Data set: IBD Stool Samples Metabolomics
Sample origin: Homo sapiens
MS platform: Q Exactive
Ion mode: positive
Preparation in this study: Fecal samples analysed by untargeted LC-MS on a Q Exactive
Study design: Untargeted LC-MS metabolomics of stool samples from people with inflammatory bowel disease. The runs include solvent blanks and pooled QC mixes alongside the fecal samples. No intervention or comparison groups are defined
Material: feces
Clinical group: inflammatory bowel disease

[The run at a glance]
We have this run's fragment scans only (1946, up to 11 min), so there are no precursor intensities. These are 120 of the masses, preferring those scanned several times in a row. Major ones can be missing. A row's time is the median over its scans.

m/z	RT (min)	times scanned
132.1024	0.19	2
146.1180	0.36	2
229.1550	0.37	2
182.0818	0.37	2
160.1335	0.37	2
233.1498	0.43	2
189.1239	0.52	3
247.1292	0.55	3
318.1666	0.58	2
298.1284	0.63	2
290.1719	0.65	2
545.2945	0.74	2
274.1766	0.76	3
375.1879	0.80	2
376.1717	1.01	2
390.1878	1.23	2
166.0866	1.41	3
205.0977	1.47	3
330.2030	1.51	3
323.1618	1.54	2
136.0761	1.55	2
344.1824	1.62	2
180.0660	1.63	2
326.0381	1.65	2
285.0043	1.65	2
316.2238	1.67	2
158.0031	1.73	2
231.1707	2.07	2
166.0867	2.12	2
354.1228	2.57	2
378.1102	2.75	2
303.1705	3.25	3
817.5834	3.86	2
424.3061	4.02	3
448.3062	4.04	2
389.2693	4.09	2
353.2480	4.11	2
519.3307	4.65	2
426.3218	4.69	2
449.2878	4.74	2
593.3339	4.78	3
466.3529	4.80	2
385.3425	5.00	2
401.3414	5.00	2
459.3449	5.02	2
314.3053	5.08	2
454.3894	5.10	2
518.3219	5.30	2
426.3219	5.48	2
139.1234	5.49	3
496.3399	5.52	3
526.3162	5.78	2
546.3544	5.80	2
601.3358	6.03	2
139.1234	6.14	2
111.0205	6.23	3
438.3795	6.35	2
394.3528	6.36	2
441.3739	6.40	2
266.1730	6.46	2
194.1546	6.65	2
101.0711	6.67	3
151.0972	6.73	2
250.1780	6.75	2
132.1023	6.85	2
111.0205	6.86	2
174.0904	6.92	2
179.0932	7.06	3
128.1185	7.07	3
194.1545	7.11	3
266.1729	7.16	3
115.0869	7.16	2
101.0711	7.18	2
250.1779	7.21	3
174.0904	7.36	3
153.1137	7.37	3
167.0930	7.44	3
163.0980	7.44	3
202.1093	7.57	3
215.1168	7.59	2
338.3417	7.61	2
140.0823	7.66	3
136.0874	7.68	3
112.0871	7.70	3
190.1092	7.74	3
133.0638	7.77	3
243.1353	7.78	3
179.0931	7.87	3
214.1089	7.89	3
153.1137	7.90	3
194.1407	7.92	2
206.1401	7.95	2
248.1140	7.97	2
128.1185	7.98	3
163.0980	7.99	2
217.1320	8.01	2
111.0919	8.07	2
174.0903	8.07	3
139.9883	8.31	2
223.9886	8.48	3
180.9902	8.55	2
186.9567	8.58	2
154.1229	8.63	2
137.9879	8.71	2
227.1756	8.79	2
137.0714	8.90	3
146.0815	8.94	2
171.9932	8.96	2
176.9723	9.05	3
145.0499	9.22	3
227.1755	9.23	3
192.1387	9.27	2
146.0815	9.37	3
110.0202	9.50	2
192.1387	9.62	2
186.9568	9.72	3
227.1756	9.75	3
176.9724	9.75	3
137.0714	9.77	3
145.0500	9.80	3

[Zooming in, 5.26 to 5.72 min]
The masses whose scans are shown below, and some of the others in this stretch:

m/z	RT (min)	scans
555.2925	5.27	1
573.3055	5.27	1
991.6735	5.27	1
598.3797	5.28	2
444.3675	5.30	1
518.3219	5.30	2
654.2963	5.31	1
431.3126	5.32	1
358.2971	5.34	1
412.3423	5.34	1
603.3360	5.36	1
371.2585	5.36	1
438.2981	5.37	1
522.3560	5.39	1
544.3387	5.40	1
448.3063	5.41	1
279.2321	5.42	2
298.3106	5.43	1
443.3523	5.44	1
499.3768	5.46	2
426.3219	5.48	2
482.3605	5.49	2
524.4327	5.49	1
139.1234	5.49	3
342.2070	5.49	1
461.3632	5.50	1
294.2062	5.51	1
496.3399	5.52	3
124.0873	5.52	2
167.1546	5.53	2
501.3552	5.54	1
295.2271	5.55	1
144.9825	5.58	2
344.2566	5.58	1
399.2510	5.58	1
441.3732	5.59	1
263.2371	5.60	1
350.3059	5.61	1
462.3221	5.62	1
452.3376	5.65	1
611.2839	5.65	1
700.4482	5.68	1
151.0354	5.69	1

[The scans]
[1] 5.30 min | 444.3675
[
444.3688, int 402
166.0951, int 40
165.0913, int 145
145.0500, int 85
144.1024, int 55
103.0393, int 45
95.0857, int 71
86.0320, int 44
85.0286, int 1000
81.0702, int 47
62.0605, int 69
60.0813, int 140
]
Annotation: [M+H]+ of CAR 18:0;O, C25H49NO5 (rule-based lipid annotation).
Fragment ions: m/z 60.0813 C3H10N+ | m/z 62.0605 C2H8NO+ | m/z 81.0702 C6H9+ | m/z 85.0286 C4H5O2+ | m/z 95.0857 C7H11+ | m/z 103.0393 C4H7O3+ | m/z 144.1024 C7H14NO2+ | m/z 145.0500 C6H9O4+ | m/z 165.0913 C10H13O2+ | m/z 444.3688 C25H50NO5+ precursor

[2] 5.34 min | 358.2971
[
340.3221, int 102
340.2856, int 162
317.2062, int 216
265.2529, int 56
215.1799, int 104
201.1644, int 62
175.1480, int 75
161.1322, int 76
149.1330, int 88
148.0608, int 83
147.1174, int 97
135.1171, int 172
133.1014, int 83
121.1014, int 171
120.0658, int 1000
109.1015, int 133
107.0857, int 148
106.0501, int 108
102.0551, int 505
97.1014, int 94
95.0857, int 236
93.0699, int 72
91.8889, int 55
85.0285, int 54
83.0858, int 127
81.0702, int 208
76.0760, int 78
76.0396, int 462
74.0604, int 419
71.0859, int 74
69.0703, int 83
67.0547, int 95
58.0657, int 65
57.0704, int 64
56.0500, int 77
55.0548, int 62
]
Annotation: Tentative composition C20H40NO4+. This scan alone may not settle the call.
Fragment ions: m/z 55.0548 C4H7+ | m/z 56.0500 C3H6N+ | m/z 57.0704 C4H9+ | m/z 58.0657 C3H8N+ | m/z 67.0547 C5H7+ | m/z 69.0703 C5H9+ | m/z 71.0859 C5H11+ | m/z 74.0604 C3H8NO+ | m/z 76.0396 C2H6NO2+ | m/z 76.0760 C3H10NO+ | m/z 81.0702 C6H9+ | m/z 83.0858 C6H11+ | m/z 85.0285 C4H5O2+ | m/z 93.0699 C7H9+ | m/z 95.0857 C7H11+ | m/z 97.1014 C7H13+ | m/z 102.0551 C4H8NO2+ | m/z 106.0501 C3H8NO3+ | m/z 107.0857 C8H11+ | m/z 109.1015 C8H13+ | m/z 120.0658 C4H10NO3+ | m/z 121.1014 C9H13+ | m/z 133.1014 C10H13+ | m/z 135.1171 C10H15+ | m/z 147.1174 C11H15+ | m/z 148.0608 C5H10NO4+ | m/z 149.1330 C11H17+ | m/z 161.1322 C12H17+ | m/z 175.1480 C13H19+ | m/z 265.2529 C18H33O+ | m/z 340.2856 C20H38NO3+

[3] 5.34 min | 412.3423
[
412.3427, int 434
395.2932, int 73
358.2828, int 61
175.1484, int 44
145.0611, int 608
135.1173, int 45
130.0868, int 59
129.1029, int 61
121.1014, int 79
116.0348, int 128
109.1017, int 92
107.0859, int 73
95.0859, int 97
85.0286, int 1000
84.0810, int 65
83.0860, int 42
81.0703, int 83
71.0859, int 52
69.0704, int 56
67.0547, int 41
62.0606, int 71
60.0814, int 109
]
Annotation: A weak lead: CAR 17:1, C24H46NO4, [M]+.
Fragment ions: m/z 60.0814 C3H10N+ | m/z 62.0606 C2H8NO+ | m/z 67.0547 C5H7+ | m/z 69.0704 C5H9+ | m/z 71.0859 C5H11+ | m/z 81.0703 C6H9+ | m/z 83.0860 C6H11+ | m/z 84.0810 C5H10N+ | m/z 85.0286 C4H5O2+ | m/z 95.0859 C7H11+ | m/z 107.0859 C8H11+ | m/z 109.1017 C8H13+ | m/z 116.0348 C4H6NO3+ | m/z 121.1014 C9H13+ | m/z 130.0868 C6H12NO2+ | m/z 135.1173 C10H15+ | m/z 175.1484 C13H19+ | m/z 412.3427 C24H46NO4+ precursor

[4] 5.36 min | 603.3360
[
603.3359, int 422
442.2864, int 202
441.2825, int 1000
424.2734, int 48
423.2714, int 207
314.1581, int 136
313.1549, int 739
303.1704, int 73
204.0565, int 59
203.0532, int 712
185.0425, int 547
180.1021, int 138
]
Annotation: C28H52NaO12+; most likely C28H52O12 as [M+Na]+. No structure assigned.
Fragment ions: m/z 185.0425 C6H10NaO5+ | m/z 203.0532 C6H12NaO6+ | m/z 423.2714 C22H40NaO6+ | m/z 441.2825 C22H42NaO7+ | m/z 603.3359 C28H52NaO12+ precursor

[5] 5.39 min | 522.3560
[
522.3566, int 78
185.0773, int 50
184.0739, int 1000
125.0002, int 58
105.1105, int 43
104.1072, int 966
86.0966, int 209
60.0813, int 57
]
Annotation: Fragments are those of a lysophosphatidylcholine. Mass fits LPC 18:1, C26H52NO7P, as [M+H]+.
Fragment ions: m/z 60.0813 C3H10N+ | m/z 86.0966 C5H12N+ | m/z 104.1072 C5H14NO+ | m/z 125.0002 C2H6O4P+ | m/z 184.0739 C5H15NO4P+ | m/z 522.3566 C26H53NO7P+ precursor

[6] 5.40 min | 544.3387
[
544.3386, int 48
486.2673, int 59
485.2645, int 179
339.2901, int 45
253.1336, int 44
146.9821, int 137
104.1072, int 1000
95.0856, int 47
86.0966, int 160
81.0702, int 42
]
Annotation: Comes out with scan 5, and together they fit one molecule, C26H52NO7P, as [M+H]+ there and [M+Na]+ here. Level 3: C26H52NO7P | [M+Na]+ | LPC 18:1 or isomer. Compound class: lysophosphatidylcholine.
Fragment ions: m/z 81.0702 C6H9+ | m/z 86.0966 C5H12N+ | m/z 95.0856 C7H11+ | m/z 104.1072 C5H14NO+ | m/z 146.9821 C2H5NaO4P+ | m/z 339.2901 C21H39O3+ | m/z 485.2645 C23H43NaO7P+ | m/z 544.3386 C26H52NNaO7P+ precursor

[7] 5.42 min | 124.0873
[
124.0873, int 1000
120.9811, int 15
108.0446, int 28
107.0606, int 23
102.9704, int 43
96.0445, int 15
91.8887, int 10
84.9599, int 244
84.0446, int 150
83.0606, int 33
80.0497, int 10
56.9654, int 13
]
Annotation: Tentative composition C6H10N3+. This spectrum alone may not be enough to confirm it.

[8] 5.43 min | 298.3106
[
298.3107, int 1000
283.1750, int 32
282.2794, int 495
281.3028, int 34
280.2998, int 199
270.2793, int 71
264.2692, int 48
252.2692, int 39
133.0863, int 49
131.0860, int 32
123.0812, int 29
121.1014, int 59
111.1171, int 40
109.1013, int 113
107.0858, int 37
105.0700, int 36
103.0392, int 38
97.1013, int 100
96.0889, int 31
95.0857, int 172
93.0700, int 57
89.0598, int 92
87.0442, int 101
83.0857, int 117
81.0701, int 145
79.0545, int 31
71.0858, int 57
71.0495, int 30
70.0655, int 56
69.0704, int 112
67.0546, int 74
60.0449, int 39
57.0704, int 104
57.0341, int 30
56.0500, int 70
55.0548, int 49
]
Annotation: Composition C19H40NO+; not identified further.
Fragment ions: m/z 55.0548 C4H7+ | m/z 56.0500 C3H6N+ | m/z 57.0341 C3H5O+ | m/z 57.0704 C4H9+ | m/z 60.0449 C2H6NO+ | m/z 67.0546 C5H7+ | m/z 69.0704 C5H9+ | m/z 70.0655 C4H8N+ | m/z 71.0495 C4H7O+ | m/z 71.0858 C5H11+ | m/z 79.0545 C6H7+ | m/z 81.0701 C6H9+ | m/z 83.0857 C6H11+ | m/z 93.0700 C7H9+ | m/z 95.0857 C7H11+ | m/z 97.1013 C7H13+ | m/z 107.0858 C8H11+ | m/z 109.1013 C8H13+ | m/z 111.1171 C8H15+ | m/z 121.1014 C9H13+ | m/z 252.2692 C17H34N+ | m/z 264.2692 C18H34N+ | m/z 270.2793 C17H36NO+ | m/z 280.2998 C19H38N+ | m/z 282.2794 C18H36NO+ | m/z 298.3107 C19H40NO+ precursor
Candidates for C19H39NO [M+H]+, with the chance of each: 0.23 1-aminononadec-3-en-2-ol, CCCCCCCCCCCCCCCC=CC(O)CN | 0.04 2-aminononadec-3-en-1-ol, CCCCCCCCCCCCCCCC=CC(N)CO | 0.73 none of these

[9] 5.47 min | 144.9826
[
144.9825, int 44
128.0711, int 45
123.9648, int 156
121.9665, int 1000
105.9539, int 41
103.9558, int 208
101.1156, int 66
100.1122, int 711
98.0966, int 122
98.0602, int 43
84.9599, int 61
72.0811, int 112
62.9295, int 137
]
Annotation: Reads as inorganic or metal-containing ion. This scan alone may not settle the call.

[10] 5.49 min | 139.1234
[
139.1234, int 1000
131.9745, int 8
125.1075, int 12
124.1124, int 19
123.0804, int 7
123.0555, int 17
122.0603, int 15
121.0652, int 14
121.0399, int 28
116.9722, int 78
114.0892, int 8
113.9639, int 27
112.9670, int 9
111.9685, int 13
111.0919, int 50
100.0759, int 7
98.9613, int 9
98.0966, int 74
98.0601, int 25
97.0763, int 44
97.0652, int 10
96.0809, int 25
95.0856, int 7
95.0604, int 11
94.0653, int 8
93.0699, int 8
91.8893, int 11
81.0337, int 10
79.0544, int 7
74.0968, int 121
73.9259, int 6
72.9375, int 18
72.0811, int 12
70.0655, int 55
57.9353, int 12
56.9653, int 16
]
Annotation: Tentative composition C8H15N2+. This spectrum alone may not be enough to confirm it.
Fragment ions: m/z 70.0655 C4H8N+ | m/z 72.0811 C4H10N+ | m/z 74.0968 C4H12N+ | m/z 79.0544 C6H7+ | m/z 93.0699 C7H9+ | m/z 94.0653 C6H8N+ | m/z 95.0604 C5H7N2+ | m/z 95.0856 C7H11+ | m/z 96.0809 C6H10N+ | m/z 97.0763 C5H9N2+ | m/z 98.0966 C6H12N+ | m/z 111.0919 C6H11N2+ | m/z 125.1075 C7H13N2+ | m/z 139.1234 C8H15N2+ precursor

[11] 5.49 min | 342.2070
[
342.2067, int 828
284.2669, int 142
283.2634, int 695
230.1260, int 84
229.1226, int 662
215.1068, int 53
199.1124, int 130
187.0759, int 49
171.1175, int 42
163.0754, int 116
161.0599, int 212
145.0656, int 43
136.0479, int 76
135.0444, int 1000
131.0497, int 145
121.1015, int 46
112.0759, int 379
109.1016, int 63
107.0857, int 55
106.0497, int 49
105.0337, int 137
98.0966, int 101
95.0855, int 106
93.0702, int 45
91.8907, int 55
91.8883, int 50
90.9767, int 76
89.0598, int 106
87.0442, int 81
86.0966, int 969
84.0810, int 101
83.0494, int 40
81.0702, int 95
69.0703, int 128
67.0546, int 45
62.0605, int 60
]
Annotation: Composition C21H28NO3+; not identified further. Likely class: Benzodioxoles.
Fragment ions: m/z 62.0605 C2H8NO+ | m/z 67.0546 C5H7+ | m/z 69.0703 C5H9+ | m/z 81.0702 C6H9+ | m/z 83.0494 C5H7O+ | m/z 84.0810 C5H10N+ | m/z 86.0966 C5H12N+ | m/z 87.0442 C4H7O2+ | m/z 93.0702 C7H9+ | m/z 95.0855 C7H11+ | m/z 98.0966 C6H12N+ | m/z 105.0337 C7H5O+ | m/z 106.0497 C3H8NO3+ | m/z 107.0857 C8H11+ | m/z 109.1016 C8H13+ | m/z 112.0759 C6H10NO+ | m/z 121.1015 C9H13+ | m/z 131.0497 C9H7O+ | m/z 135.0444 C8H7O2+ | m/z 145.0656 C10H9O+ | m/z 161.0599 C10H9O2+ | m/z 163.0754 C10H11O2+ | m/z 171.1175 C13H15+ | m/z 187.0759 C12H11O2+ | m/z 199.1124 C14H15O+ | m/z 215.1068 C14H15O2+ | m/z 229.1226 C15H17O2+ | m/z 342.2067 C21H28NO3+ precursor

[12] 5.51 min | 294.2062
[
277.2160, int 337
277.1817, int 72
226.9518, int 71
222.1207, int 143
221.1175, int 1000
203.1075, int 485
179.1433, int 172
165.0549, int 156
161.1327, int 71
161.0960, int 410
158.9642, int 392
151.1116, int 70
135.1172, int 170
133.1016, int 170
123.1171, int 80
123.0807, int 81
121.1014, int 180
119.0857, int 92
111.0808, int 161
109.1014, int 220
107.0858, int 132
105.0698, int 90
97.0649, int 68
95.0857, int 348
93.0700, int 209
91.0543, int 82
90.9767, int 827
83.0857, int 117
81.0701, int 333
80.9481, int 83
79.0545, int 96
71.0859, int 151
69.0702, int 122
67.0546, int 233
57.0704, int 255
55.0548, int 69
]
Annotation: C17H28NO3+; most likely C17H24O3 as [M+NH4]+. No structure assigned.
Fragment ions: m/z 55.0548 C4H7+ | m/z 57.0704 C4H9+ | m/z 67.0546 C5H7+ | m/z 69.0702 C5H9+ | m/z 71.0859 C5H11+ | m/z 79.0545 C6H7+ | m/z 81.0701 C6H9+ | m/z 83.0857 C6H11+ | m/z 91.0543 C7H7+ | m/z 93.0700 C7H9+ | m/z 95.0857 C7H11+ | m/z 97.0649 C6H9O+ | m/z 105.0698 C8H9+ | m/z 107.0858 C8H11+ | m/z 109.1014 C8H13+ | m/z 111.0808 C7H11O+ | m/z 119.0857 C9H11+ | m/z 121.1014 C9H13+ | m/z 123.0807 C8H11O+ | m/z 123.1171 C9H15+ | m/z 133.1016 C10H13+ | m/z 135.1172 C10H15+ | m/z 151.1116 C10H15O+ | m/z 161.0960 C11H13O+ | m/z 161.1327 C12H17+ | m/z 165.0549 C9H9O3+ | m/z 179.1433 C12H19O+ | m/z 221.1175 C13H17O3+

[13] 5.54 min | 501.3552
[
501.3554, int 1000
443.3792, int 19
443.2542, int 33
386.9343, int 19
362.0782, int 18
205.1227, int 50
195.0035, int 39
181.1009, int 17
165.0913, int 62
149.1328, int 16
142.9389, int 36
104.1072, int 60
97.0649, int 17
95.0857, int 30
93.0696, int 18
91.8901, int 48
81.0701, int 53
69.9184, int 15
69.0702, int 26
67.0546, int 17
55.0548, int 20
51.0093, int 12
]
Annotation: C29H50NaO5+; most likely C29H50O5 as [M+Na]+. No structure assigned. This ion alone may not settle the call.
Fragment ions: m/z 55.0548 C4H7+ | m/z 67.0546 C5H7+ | m/z 69.0702 C5H9+ | m/z 81.0701 C6H9+ | m/z 93.0696 C7H9+ | m/z 95.0857 C7H11+ | m/z 97.0649 C6H9O+ | m/z 149.1328 C11H17+ | m/z 165.0913 C10H13O2+ | m/z 181.1009 C14H13+ | m/z 205.1227 C13H17O2+ | m/z 501.3554 C29H50NaO5+ precursor

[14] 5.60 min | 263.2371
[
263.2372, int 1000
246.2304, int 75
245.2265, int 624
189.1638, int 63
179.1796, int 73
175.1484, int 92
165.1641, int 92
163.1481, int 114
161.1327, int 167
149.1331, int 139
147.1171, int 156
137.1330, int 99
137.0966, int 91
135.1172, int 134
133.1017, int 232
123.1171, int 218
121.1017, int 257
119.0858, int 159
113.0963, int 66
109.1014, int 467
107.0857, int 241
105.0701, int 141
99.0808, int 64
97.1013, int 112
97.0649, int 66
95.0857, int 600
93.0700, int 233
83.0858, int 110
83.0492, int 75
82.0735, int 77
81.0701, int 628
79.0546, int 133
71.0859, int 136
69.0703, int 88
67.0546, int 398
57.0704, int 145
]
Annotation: Composition C18H31O+; not identified further. Likely class: Fatty Acyls.
Fragment ions: m/z 57.0704 C4H9+ | m/z 67.0546 C5H7+ | m/z 69.0703 C5H9+ | m/z 71.0859 C5H11+ | m/z 79.0546 C6H7+ | m/z 81.0701 C6H9+ | m/z 83.0492 C5H7O+ | m/z 83.0858 C6H11+ | m/z 93.0700 C7H9+ | m/z 95.0857 C7H11+ | m/z 97.0649 C6H9O+ | m/z 97.1013 C7H13+ | m/z 99.0808 C6H11O+ | m/z 105.0701 C8H9+ | m/z 107.0857 C8H11+ | m/z 109.1014 C8H13+ | m/z 113.0963 C7H13O+ | m/z 119.0858 C9H11+ | m/z 121.1017 C9H13+ | m/z 123.1171 C9H15+ | m/z 133.1017 C10H13+ | m/z 135.1172 C10H15+ | m/z 137.0966 C9H13O+ | m/z 137.1330 C10H17+ | m/z 147.1171 C11H15+ | m/z 149.1331 C11H17+ | m/z 161.1327 C12H17+ | m/z 163.1481 C12H19+ | m/z 165.1641 C12H21+ | m/z 175.1484 C13H19+ | m/z 179.1796 C13H23+ | m/z 189.1638 C14H21+ | m/z 245.2265 C18H29+ | m/z 263.2372 C18H31O+ precursor

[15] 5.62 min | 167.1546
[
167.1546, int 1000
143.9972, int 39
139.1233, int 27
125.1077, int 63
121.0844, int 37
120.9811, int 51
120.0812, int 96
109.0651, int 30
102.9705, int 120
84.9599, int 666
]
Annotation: Tentative composition C10H19N2+. This spectrum alone may not be enough to confirm it.

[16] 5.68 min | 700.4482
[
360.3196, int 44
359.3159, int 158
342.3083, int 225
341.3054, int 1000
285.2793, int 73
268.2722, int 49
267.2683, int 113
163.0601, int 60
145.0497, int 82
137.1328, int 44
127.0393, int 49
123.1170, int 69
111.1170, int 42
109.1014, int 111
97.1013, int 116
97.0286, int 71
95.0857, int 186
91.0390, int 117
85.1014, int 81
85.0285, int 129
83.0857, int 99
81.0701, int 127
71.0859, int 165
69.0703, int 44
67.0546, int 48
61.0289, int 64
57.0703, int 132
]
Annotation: Tentative composition C33H66NO14+.
Fragment ions: m/z 57.0703 C4H9+ | m/z 61.0289 C2H5O2+ | m/z 67.0546 C5H7+ | m/z 69.0703 C5H9+ | m/z 71.0859 C5H11+ | m/z 81.0701 C6H9+ | m/z 83.0857 C6H11+ | m/z 85.0285 C4H5O2+ | m/z 85.1014 C6H13+ | m/z 91.0390 C3H7O3+ | m/z 95.0857 C7H11+ | m/z 97.0286 C5H5O2+ | m/z 97.1013 C7H13+ | m/z 109.1014 C8H13+ | m/z 111.1170 C8H15+ | m/z 123.1170 C9H15+ | m/z 127.0393 C6H7O3+ | m/z 137.1328 C10H17+ | m/z 145.0497 C6H9O4+ | m/z 163.0601 C6H11O5+ | m/z 267.2683 C18H35O+ | m/z 285.2793 C18H37O2+ | m/z 341.3054 C21H41O3+ | m/z 359.3159 C21H43O4+

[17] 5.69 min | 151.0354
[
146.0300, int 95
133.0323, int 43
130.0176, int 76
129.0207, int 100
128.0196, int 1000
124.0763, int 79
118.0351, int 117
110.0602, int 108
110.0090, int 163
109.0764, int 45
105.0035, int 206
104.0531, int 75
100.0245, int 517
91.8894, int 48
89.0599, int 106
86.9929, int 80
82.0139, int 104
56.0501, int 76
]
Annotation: Reads as magnesium adduct ion (MgC5H7N2O2+).

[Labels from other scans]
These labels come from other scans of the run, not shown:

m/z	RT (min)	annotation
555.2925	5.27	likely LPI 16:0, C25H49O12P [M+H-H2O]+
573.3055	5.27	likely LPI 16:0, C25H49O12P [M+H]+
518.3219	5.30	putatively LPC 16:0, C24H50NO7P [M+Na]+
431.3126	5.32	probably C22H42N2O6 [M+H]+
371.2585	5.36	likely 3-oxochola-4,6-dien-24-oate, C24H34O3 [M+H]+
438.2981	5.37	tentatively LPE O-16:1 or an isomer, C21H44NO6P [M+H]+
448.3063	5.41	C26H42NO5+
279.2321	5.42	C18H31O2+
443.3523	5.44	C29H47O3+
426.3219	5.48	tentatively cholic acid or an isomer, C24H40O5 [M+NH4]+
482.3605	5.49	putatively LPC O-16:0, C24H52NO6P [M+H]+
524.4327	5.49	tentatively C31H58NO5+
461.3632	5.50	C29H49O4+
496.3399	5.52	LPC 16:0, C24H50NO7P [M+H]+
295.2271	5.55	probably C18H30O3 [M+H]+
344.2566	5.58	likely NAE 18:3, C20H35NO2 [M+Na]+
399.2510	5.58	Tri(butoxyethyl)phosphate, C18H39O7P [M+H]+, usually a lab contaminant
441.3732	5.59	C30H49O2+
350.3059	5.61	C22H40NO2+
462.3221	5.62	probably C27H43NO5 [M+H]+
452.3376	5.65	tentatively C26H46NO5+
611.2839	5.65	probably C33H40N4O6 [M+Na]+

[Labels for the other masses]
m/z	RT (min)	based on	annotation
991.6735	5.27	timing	probably [2M+H]+ of the molecule that gives 518.3219 (putatively LPC 16:0)
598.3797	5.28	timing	probably [M+NH4]+ of the molecule that gives 603.3360 (C28H52O12)
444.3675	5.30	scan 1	CAR 18:0;O, C25H49NO5 [M+H]+
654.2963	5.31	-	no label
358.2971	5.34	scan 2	tentatively C20H40NO4+
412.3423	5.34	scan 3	tentatively CAR 17:1, C24H46NO4 [M]+
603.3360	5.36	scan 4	probably C28H52O12 [M+Na]+
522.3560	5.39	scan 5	LPC 18:1, C26H52NO7P [M+H]+
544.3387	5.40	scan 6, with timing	probably [M+Na]+ of the molecule that gives 522.3560 (LPC 18:1)
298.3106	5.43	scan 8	C19H40NO+
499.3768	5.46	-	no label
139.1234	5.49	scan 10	tentatively C8H15N2+
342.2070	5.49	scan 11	C21H28NO3+
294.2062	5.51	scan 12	probably C17H24O3 [M+NH4]+
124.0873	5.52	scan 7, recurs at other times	tentatively C6H10N3+ (perhaps background, or a peak's tail)
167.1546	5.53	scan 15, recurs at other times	tentatively C10H19N2+ (perhaps background, or a peak's tail)
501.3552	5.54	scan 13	probably C29H50O5 [M+Na]+
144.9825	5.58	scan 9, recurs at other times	probably an inorganic or metal-containing ion (perhaps background, or a peak's tail)
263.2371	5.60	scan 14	C18H31O+
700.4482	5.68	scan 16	tentatively C33H66NO14+
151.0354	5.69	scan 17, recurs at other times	probably a magnesium adduct ion (perhaps background, or a peak's tail)

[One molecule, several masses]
- At 5.30 min, 2 masses probably come from one molecule, putatively LPC 16:0 (C24H50NO7P): 518.3219 [M+Na]+ and 991.6735 [2M+H]+.
- At 5.36 min, 2 masses probably come from one molecule, C28H52O12: 603.3360 [M+Na]+ and 598.3797 [M+NH4]+.
- At 5.39 min, 2 masses probably come from one molecule, LPC 18:1 (C26H52NO7P): 522.3560 [M+H]+ and 544.3387 [M+Na]+.